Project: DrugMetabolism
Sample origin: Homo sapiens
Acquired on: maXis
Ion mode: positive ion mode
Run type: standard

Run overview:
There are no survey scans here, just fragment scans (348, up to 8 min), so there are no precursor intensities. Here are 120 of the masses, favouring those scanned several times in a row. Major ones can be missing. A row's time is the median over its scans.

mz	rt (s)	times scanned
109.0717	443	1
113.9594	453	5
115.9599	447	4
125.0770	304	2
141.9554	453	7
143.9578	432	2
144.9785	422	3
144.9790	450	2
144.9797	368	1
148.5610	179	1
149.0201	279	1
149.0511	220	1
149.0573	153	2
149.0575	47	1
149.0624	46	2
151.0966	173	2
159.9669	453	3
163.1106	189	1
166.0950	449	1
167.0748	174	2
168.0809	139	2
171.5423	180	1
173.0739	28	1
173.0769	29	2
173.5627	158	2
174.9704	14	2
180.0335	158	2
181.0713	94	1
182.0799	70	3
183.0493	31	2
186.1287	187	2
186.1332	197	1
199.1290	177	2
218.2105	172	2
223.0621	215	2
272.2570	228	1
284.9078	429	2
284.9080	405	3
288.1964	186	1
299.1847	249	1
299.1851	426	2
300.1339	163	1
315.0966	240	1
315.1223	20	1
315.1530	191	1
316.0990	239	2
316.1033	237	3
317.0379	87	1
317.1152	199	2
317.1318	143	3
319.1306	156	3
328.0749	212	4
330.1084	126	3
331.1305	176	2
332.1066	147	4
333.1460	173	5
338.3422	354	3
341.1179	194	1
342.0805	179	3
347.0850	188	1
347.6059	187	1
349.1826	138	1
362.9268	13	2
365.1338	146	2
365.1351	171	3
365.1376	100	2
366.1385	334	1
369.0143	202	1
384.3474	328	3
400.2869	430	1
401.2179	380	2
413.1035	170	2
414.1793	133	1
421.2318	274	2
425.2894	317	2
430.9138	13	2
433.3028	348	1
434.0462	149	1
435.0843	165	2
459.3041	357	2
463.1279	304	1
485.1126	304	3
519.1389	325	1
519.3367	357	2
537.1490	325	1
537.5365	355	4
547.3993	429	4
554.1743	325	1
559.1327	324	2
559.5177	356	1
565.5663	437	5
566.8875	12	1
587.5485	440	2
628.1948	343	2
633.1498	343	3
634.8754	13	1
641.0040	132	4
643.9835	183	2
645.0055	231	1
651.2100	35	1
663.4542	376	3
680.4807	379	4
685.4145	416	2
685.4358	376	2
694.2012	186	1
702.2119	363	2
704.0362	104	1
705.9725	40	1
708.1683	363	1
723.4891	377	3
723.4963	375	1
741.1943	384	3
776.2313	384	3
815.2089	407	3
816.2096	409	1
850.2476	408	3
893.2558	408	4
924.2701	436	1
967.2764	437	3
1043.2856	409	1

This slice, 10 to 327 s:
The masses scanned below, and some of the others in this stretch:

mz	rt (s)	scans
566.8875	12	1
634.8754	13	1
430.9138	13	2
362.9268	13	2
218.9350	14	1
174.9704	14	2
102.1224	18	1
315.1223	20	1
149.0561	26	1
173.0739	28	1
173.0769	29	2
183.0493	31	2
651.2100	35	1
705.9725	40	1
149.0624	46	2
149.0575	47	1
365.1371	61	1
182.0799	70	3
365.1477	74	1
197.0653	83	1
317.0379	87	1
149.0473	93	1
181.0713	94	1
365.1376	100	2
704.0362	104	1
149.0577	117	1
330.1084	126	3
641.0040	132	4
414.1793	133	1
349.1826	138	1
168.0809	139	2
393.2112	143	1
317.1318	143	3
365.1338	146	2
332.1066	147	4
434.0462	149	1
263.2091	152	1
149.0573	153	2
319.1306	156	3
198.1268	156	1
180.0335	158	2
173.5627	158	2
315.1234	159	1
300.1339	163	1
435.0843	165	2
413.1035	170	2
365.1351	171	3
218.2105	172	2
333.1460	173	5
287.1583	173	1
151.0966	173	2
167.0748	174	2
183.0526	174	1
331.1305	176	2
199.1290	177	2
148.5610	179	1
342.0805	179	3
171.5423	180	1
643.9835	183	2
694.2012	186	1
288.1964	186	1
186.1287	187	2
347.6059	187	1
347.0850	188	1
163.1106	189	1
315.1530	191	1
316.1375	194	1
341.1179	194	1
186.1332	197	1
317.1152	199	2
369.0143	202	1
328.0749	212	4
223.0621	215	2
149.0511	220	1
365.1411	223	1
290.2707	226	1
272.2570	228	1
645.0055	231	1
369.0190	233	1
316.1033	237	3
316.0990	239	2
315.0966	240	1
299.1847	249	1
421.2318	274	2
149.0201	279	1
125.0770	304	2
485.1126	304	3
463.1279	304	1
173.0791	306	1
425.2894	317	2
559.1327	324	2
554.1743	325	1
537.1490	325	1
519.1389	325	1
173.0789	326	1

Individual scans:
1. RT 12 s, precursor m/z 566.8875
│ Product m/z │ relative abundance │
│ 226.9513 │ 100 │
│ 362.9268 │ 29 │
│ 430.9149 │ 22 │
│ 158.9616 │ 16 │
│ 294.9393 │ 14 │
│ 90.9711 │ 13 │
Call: Reads as salt cluster ion. (p = 0.80)

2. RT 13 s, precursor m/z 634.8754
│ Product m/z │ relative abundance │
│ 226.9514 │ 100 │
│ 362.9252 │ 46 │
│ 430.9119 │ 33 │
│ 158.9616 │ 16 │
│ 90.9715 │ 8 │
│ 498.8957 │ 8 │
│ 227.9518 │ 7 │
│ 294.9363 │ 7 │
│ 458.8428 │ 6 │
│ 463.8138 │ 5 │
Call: Reads as salt cluster ion. (p = 0.80)

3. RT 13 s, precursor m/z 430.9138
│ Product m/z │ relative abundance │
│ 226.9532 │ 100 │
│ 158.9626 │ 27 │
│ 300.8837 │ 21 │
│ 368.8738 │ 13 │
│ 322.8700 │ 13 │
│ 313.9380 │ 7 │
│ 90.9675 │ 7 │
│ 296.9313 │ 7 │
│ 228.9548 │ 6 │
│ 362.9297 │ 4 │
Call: Reads as salt cluster ion. This scan alone may not settle the call. (p = 0.79)

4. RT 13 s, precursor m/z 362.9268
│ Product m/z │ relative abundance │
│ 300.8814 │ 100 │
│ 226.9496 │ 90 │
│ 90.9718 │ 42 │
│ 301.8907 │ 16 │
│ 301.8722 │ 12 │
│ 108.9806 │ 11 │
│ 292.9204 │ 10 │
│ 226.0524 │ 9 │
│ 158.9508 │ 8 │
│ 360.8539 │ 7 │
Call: Reads as salt cluster ion. This scan alone may not settle the call. (p = 0.77)

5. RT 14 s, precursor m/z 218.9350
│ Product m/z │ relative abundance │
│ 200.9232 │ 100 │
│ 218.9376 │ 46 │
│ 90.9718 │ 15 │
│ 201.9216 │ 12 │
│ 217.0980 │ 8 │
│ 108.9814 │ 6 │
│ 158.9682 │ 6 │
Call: Reads as inorganic or metal-containing ion. (p = 0.80)

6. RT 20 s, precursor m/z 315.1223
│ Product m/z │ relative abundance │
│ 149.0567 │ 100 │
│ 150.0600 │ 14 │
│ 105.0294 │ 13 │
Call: Best ion formula, uncertain: C18H19O5+. This scan alone may not settle the call. Much of the strong signal is not assigned to this ion.

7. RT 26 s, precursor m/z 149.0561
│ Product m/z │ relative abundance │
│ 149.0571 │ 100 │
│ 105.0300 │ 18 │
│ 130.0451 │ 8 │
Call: Best ion formula, uncertain: C7H10NaO2+. This scan alone may not settle the call. (p = 0.68).
Annotated peaks: m/z 149.0571 precursor | m/z 105.0300 C5H6NaO+ loss of C2H4O

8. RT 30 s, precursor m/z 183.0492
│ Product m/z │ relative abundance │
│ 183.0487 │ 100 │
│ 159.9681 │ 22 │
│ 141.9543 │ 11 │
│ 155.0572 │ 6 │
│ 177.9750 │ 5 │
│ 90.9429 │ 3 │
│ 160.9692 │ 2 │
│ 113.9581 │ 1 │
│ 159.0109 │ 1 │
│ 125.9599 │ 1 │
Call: Best ion formula, uncertain: C6H7N4O3+. This scan alone may not settle the call.

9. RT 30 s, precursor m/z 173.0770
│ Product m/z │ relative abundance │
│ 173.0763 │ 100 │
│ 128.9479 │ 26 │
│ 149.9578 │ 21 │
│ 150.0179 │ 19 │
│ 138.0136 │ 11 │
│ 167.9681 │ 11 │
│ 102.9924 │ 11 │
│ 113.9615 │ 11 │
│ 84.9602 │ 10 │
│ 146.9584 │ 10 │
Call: Best ion formula, uncertain: C6H14NaO4+. This ion alone may not settle the call. Much of the strong signal is not assigned to this ion.

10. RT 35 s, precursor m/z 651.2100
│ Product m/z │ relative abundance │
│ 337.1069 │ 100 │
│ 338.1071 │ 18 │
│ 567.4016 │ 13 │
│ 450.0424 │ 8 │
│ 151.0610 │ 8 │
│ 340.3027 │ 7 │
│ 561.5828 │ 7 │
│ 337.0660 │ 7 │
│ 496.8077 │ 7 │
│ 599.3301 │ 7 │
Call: Formula candidates: C27H39O18+, score 0.21.

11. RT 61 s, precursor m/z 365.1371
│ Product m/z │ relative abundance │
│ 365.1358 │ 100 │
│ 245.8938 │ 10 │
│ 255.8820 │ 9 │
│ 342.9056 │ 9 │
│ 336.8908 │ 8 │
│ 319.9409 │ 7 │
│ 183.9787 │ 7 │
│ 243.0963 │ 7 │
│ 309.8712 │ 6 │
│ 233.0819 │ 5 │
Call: Best ion formula, uncertain: C20H22NaO5+. This ion alone may not settle the call.

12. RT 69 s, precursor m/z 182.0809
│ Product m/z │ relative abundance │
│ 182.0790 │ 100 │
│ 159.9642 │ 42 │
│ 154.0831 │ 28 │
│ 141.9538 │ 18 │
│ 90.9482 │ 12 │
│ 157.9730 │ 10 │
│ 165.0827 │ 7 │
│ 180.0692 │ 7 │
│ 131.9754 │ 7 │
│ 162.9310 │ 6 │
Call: Composition C9H12NO3+; not identified further. This scan alone may not settle the call.

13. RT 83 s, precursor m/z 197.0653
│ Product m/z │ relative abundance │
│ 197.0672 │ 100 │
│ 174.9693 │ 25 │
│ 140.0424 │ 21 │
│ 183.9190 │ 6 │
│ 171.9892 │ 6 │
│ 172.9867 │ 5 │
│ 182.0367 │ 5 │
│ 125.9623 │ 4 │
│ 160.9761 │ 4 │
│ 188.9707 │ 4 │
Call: Best ion formula, uncertain: C7H9N4O3+. This scan alone may not settle the call.

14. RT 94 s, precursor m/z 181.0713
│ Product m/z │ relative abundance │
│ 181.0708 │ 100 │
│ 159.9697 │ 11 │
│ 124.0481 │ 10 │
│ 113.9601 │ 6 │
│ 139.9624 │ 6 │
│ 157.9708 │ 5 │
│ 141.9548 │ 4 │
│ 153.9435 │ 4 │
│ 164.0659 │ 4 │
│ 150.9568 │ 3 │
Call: Composition C7H9N4O2+; not identified further. This scan alone may not settle the call.

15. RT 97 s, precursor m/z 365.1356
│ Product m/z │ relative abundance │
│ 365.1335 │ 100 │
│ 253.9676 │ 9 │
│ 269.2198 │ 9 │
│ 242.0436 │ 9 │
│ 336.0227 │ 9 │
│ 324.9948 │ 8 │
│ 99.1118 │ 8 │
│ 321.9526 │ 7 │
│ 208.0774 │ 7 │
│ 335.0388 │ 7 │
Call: Best ion formula, uncertain: C20H22NaO5+. This ion alone may not settle the call.

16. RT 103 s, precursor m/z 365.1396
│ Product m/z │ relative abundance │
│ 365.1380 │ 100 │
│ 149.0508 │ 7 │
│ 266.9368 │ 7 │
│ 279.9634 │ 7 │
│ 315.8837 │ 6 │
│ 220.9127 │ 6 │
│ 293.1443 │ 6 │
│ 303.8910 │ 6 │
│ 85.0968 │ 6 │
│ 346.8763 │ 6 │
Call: Best ion formula, uncertain: C20H22NaO5+. This ion alone may not settle the call.

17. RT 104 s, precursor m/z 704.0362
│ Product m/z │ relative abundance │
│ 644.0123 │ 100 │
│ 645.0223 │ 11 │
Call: Formula candidates: C28H18NO21+, score 0.13. Precursor loses C2H4O2 to 644.0123.

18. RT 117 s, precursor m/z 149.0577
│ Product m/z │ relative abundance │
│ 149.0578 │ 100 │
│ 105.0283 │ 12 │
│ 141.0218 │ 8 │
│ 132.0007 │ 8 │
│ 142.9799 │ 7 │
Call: Best ion formula, uncertain: C7H10NaO2+. This scan alone may not settle the call.

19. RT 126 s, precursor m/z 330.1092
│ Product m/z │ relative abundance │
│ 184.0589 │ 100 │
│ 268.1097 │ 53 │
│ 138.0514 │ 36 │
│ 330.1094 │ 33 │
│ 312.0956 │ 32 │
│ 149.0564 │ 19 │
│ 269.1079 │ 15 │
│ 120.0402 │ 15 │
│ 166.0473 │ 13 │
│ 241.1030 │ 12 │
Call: Precursor loses H2O to 312.0956.

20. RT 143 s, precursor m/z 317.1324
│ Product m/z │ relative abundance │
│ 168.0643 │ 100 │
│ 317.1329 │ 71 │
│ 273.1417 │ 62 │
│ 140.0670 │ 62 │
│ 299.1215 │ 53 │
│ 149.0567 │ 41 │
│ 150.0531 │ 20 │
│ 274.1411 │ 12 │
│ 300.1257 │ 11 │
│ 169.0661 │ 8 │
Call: Precursor loses H2O to 299.1215, CO2 to 273.1417.

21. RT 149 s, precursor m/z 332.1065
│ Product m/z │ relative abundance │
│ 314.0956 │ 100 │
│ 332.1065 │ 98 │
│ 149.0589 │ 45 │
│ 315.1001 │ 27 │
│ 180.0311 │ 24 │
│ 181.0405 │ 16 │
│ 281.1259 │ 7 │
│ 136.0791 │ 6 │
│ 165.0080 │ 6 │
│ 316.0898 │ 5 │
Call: Best ion formula, uncertain: C16H18N3O3S+. (p = 0.51).
Annotated peaks: m/z 332.1065 precursor | m/z 314.0956 C16H16N3O2S+ loss of H2O | m/z 149.0589 C9H9O2+

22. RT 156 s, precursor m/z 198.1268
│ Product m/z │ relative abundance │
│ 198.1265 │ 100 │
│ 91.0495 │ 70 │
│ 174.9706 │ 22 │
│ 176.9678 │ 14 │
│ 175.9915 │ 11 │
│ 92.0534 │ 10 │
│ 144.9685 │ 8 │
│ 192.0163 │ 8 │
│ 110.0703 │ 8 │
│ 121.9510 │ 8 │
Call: Composition C14H16N+; not identified further. This scan alone may not settle the call.

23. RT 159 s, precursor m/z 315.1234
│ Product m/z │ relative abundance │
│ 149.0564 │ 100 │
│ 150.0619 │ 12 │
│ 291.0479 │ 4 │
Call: Best ion formula, uncertain: C18H19O5+. This scan alone may not settle the call. Much of the strong signal is not assigned to this ion.

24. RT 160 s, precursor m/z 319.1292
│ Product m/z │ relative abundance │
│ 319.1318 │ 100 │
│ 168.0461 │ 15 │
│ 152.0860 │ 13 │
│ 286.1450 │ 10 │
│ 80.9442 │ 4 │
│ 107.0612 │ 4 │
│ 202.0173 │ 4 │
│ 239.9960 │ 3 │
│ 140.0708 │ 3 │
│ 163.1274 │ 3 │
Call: Composition C19H20NaO3+; not identified further. This ion alone may not settle the call.

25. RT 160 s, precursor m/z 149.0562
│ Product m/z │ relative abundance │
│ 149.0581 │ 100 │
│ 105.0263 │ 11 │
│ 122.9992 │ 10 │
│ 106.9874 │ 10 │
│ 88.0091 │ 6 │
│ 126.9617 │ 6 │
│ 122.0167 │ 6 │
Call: Best ion formula, uncertain: C7H10NaO2+. This scan alone may not settle the call.

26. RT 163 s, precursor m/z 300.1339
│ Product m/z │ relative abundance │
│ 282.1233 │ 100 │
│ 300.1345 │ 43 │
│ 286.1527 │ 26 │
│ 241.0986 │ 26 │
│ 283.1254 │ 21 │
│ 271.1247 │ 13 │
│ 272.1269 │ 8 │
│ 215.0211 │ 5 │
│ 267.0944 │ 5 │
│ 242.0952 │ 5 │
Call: C16H18N3O3+; most likely C16H17N3O3 as [M+H]+. No structure assigned. (p = 0.79).
Annotated peaks: m/z 300.1345 precursor | m/z 282.1233 C16H16N3O2+ loss of H2O | m/z 241.0986 C14H13N2O2+ loss of C2H5NO

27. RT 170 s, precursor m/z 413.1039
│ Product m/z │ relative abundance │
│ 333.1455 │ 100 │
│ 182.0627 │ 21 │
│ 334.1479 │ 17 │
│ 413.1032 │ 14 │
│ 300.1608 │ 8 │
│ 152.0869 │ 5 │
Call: Formula candidates: C14H25N2O8S2+, score 0.10. Precursor loses SO3 to 333.1455.

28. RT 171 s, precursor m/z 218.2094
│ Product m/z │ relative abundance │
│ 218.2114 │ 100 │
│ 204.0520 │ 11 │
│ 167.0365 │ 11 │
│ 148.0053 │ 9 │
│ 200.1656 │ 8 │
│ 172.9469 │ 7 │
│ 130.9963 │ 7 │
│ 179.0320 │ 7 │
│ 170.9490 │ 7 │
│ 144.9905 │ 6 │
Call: Best ion formula, uncertain: C12H28NO2+. This scan alone may not settle the call.

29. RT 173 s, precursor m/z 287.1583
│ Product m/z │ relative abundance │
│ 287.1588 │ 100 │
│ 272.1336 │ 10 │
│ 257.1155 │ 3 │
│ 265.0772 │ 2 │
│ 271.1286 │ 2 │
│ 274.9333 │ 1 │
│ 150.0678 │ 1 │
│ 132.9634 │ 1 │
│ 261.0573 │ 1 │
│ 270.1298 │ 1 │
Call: Formula candidates: C13H23N2O5+, score 0.54. If right, neutral C13H22N2O5, [M+H]+. Under C13H23N2O5+: fragments: 271.1286 C12H19N2O5+, 270.1298 C13H20NO5+.

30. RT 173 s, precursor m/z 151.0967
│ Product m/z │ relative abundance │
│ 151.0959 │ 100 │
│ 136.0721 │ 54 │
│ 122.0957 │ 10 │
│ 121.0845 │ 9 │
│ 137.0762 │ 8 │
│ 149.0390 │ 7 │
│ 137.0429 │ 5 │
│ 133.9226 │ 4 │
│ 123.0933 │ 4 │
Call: Best ion formula, uncertain: C6H15O4+. This scan alone may not settle the call. (p = 0.72).
Annotated peaks: m/z 151.0959 precursor | m/z 121.0845 C5H13O3+ loss of CH2O
Ranked candidates for C6H14O4 [M+H]+: Triethylene glycol, OCCOCCOCCO, p=9% | 4-(hydroxymethyl)pentane-1,2,5-triol, OCC(O)CC(CO)CO, p=3% | something else, p=88%

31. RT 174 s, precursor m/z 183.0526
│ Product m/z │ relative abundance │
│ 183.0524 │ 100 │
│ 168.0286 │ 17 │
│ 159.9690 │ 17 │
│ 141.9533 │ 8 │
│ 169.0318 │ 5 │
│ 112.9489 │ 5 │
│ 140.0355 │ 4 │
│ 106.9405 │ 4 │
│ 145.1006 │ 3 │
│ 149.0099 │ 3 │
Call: Reads as inorganic or metal-containing ion. This scan alone may not settle the call. (p = 0.78)

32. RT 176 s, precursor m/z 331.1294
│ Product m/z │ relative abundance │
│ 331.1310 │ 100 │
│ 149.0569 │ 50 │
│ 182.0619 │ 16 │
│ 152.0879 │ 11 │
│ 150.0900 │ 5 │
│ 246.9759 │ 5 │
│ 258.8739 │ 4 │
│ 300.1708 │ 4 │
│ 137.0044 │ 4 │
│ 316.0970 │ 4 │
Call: [M+H]+ of C17H19N3O2S; a weak lead is Ufiprazole, COc1ccc2nc(SCc3ncc(C)c(OC)c3C)[nH]c2c1 or something close to it. The selected precursor is its M+1 isotope peak. (p = 0.67)

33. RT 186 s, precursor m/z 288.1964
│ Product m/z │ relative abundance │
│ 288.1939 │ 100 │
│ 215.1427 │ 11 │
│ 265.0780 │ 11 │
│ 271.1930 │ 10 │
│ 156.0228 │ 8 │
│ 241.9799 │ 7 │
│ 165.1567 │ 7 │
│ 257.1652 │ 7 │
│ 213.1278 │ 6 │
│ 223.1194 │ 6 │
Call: Best ion formula, uncertain: C18H26NO2+. This scan alone may not settle the call.

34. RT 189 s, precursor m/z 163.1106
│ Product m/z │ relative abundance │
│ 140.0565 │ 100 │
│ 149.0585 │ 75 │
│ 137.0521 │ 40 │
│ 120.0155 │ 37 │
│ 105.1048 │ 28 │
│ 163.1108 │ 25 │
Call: Best ion formula, uncertain: C11H15O+. This scan alone may not settle the call. Much of the strong signal is not assigned to this ion.

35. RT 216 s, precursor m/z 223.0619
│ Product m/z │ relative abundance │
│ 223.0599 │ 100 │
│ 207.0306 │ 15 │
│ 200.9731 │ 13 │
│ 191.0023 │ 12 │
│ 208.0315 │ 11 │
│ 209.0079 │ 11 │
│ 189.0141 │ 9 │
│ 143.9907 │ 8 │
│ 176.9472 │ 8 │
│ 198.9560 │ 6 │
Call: Reads as siloxane background ion. This scan alone may not settle the call. (p = 0.93)

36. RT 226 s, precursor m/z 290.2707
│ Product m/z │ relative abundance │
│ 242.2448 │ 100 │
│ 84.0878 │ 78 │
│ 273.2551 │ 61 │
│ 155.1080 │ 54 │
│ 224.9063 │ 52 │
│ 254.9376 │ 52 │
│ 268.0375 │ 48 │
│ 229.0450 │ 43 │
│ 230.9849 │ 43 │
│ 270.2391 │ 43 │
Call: Best ion formula, uncertain: C16H36NO3+. This scan alone may not settle the call.

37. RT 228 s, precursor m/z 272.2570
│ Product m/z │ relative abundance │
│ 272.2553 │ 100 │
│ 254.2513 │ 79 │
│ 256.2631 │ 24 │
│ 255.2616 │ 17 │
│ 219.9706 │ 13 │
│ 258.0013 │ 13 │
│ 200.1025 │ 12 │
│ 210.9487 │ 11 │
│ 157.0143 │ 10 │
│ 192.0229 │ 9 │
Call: Best ion formula, uncertain: C16H34NO2+. This scan alone may not settle the call.

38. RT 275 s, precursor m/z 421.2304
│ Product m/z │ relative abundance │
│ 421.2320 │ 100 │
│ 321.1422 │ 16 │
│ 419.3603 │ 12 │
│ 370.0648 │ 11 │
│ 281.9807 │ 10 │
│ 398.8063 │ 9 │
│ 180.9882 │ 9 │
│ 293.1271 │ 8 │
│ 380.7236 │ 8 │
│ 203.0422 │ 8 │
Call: Composition C18H39NaO7P+; not identified further. This scan alone may not settle the call.

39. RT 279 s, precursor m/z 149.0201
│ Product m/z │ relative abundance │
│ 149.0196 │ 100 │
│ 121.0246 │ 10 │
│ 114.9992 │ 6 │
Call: Best ion formula, uncertain: C6H6NaO3+. This scan alone may not settle the call. (p = 0.88).
Annotated peaks: m/z 149.0196 precursor | m/z 121.0246 C5H6NaO2+ loss of CO
Ranked candidates for C6H6O3 [M+Na]+: Methyl 2-furoate, COC(=O)c1ccco1, p=12% | something else, p=88%

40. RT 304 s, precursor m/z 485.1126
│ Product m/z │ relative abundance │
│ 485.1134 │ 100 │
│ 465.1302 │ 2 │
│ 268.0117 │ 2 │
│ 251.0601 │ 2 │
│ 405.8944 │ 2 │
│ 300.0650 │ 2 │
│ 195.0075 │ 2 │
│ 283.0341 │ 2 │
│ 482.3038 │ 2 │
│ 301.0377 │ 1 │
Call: Best ion formula, uncertain: C23H21F3N2NaO3S+. This ion alone may not settle the call.

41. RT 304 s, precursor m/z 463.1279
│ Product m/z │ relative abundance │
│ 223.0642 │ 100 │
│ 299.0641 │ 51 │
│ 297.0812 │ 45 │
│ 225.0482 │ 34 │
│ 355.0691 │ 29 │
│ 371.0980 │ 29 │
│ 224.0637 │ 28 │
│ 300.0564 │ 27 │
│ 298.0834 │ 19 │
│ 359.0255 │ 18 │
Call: No annotation.

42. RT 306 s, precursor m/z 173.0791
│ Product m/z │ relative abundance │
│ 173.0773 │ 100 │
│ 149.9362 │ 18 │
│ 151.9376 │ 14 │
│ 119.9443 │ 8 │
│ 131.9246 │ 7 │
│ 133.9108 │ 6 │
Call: Reads as inorganic or metal-containing ion. This scan alone may not settle the call. (p = 0.77)

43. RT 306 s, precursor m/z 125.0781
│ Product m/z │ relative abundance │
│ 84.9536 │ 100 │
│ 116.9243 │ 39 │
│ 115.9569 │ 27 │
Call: Reads as inorganic or metal-containing ion. This scan alone may not settle the call. (p = 0.68)

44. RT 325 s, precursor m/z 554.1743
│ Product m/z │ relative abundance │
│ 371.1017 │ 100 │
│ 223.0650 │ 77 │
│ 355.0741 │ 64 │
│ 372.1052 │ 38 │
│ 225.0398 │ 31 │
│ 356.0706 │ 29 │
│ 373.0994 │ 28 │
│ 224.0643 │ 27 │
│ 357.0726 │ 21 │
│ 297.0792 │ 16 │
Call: Reads as siloxane background ion. (p = 0.95)

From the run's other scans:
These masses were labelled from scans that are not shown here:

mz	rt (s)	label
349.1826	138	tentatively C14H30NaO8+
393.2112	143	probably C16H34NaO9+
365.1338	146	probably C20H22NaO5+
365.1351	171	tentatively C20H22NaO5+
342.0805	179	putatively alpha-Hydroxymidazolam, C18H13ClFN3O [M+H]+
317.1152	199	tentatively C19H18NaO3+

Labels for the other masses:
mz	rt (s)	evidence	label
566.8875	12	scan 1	probably a salt cluster ion
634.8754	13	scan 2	probably a salt cluster ion
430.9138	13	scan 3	probably a salt cluster ion
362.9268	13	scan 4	probably a salt cluster ion
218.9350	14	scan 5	probably an inorganic or metal-containing ion
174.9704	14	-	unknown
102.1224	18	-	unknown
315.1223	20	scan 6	tentatively C18H19O5+ (the spectrum may be mixed)
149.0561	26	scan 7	tentatively C7H10NaO2+
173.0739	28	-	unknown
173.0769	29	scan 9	tentatively C6H14NaO4+ (the spectrum may be mixed)
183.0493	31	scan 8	tentatively C6H7N4O3+
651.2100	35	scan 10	unknown
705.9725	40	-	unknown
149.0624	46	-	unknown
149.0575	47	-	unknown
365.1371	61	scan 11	tentatively C20H22NaO5+
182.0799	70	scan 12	probably C9H12NO3+
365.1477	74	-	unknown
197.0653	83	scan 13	tentatively C7H9N4O3+
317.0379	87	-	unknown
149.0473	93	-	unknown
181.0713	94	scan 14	probably C7H9N4O2+
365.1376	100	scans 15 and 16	tentatively C20H22NaO5+
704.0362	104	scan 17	unknown
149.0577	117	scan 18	tentatively C7H10NaO2+
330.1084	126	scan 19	unknown
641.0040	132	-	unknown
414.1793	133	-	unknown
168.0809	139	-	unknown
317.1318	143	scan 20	unknown
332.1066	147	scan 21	tentatively C16H18N3O3S+
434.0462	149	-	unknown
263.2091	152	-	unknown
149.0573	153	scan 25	tentatively C7H10NaO2+
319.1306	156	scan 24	probably C19H20NaO3+
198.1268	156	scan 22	probably C14H16N+
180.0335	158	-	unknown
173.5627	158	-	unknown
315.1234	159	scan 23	tentatively C18H19O5+ (the spectrum may be mixed)
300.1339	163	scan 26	probably C16H17N3O3 [M+H]+
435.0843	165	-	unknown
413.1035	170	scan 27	unknown
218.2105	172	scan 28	tentatively C12H28NO2+
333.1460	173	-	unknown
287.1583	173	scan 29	unknown
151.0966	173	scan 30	tentatively C6H15O4+
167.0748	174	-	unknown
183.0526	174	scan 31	probably an inorganic or metal-containing ion
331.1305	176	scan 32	perhaps an isotope peak of C17H20N3O2S+
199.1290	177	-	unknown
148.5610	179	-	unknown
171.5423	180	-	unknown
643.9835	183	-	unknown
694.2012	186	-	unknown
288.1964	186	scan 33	tentatively C18H26NO2+
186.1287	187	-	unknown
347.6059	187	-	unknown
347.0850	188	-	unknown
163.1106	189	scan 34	tentatively C11H15O+ (the spectrum may be mixed)
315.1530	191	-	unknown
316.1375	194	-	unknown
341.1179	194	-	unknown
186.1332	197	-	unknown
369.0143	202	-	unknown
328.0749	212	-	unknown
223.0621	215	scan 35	probably a siloxane background ion
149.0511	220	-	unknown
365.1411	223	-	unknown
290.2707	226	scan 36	tentatively C16H36NO3+
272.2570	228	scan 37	tentatively C16H34NO2+
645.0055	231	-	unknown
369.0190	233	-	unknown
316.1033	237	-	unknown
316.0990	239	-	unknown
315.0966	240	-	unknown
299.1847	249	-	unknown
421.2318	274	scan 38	probably C18H39NaO7P+
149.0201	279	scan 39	tentatively C6H6NaO3+
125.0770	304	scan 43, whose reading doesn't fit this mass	unknown
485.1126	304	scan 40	tentatively C23H21F3N2NaO3S+
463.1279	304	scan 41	unknown
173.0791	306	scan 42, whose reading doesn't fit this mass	unknown
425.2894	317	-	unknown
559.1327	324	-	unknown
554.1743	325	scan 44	probably a siloxane background ion
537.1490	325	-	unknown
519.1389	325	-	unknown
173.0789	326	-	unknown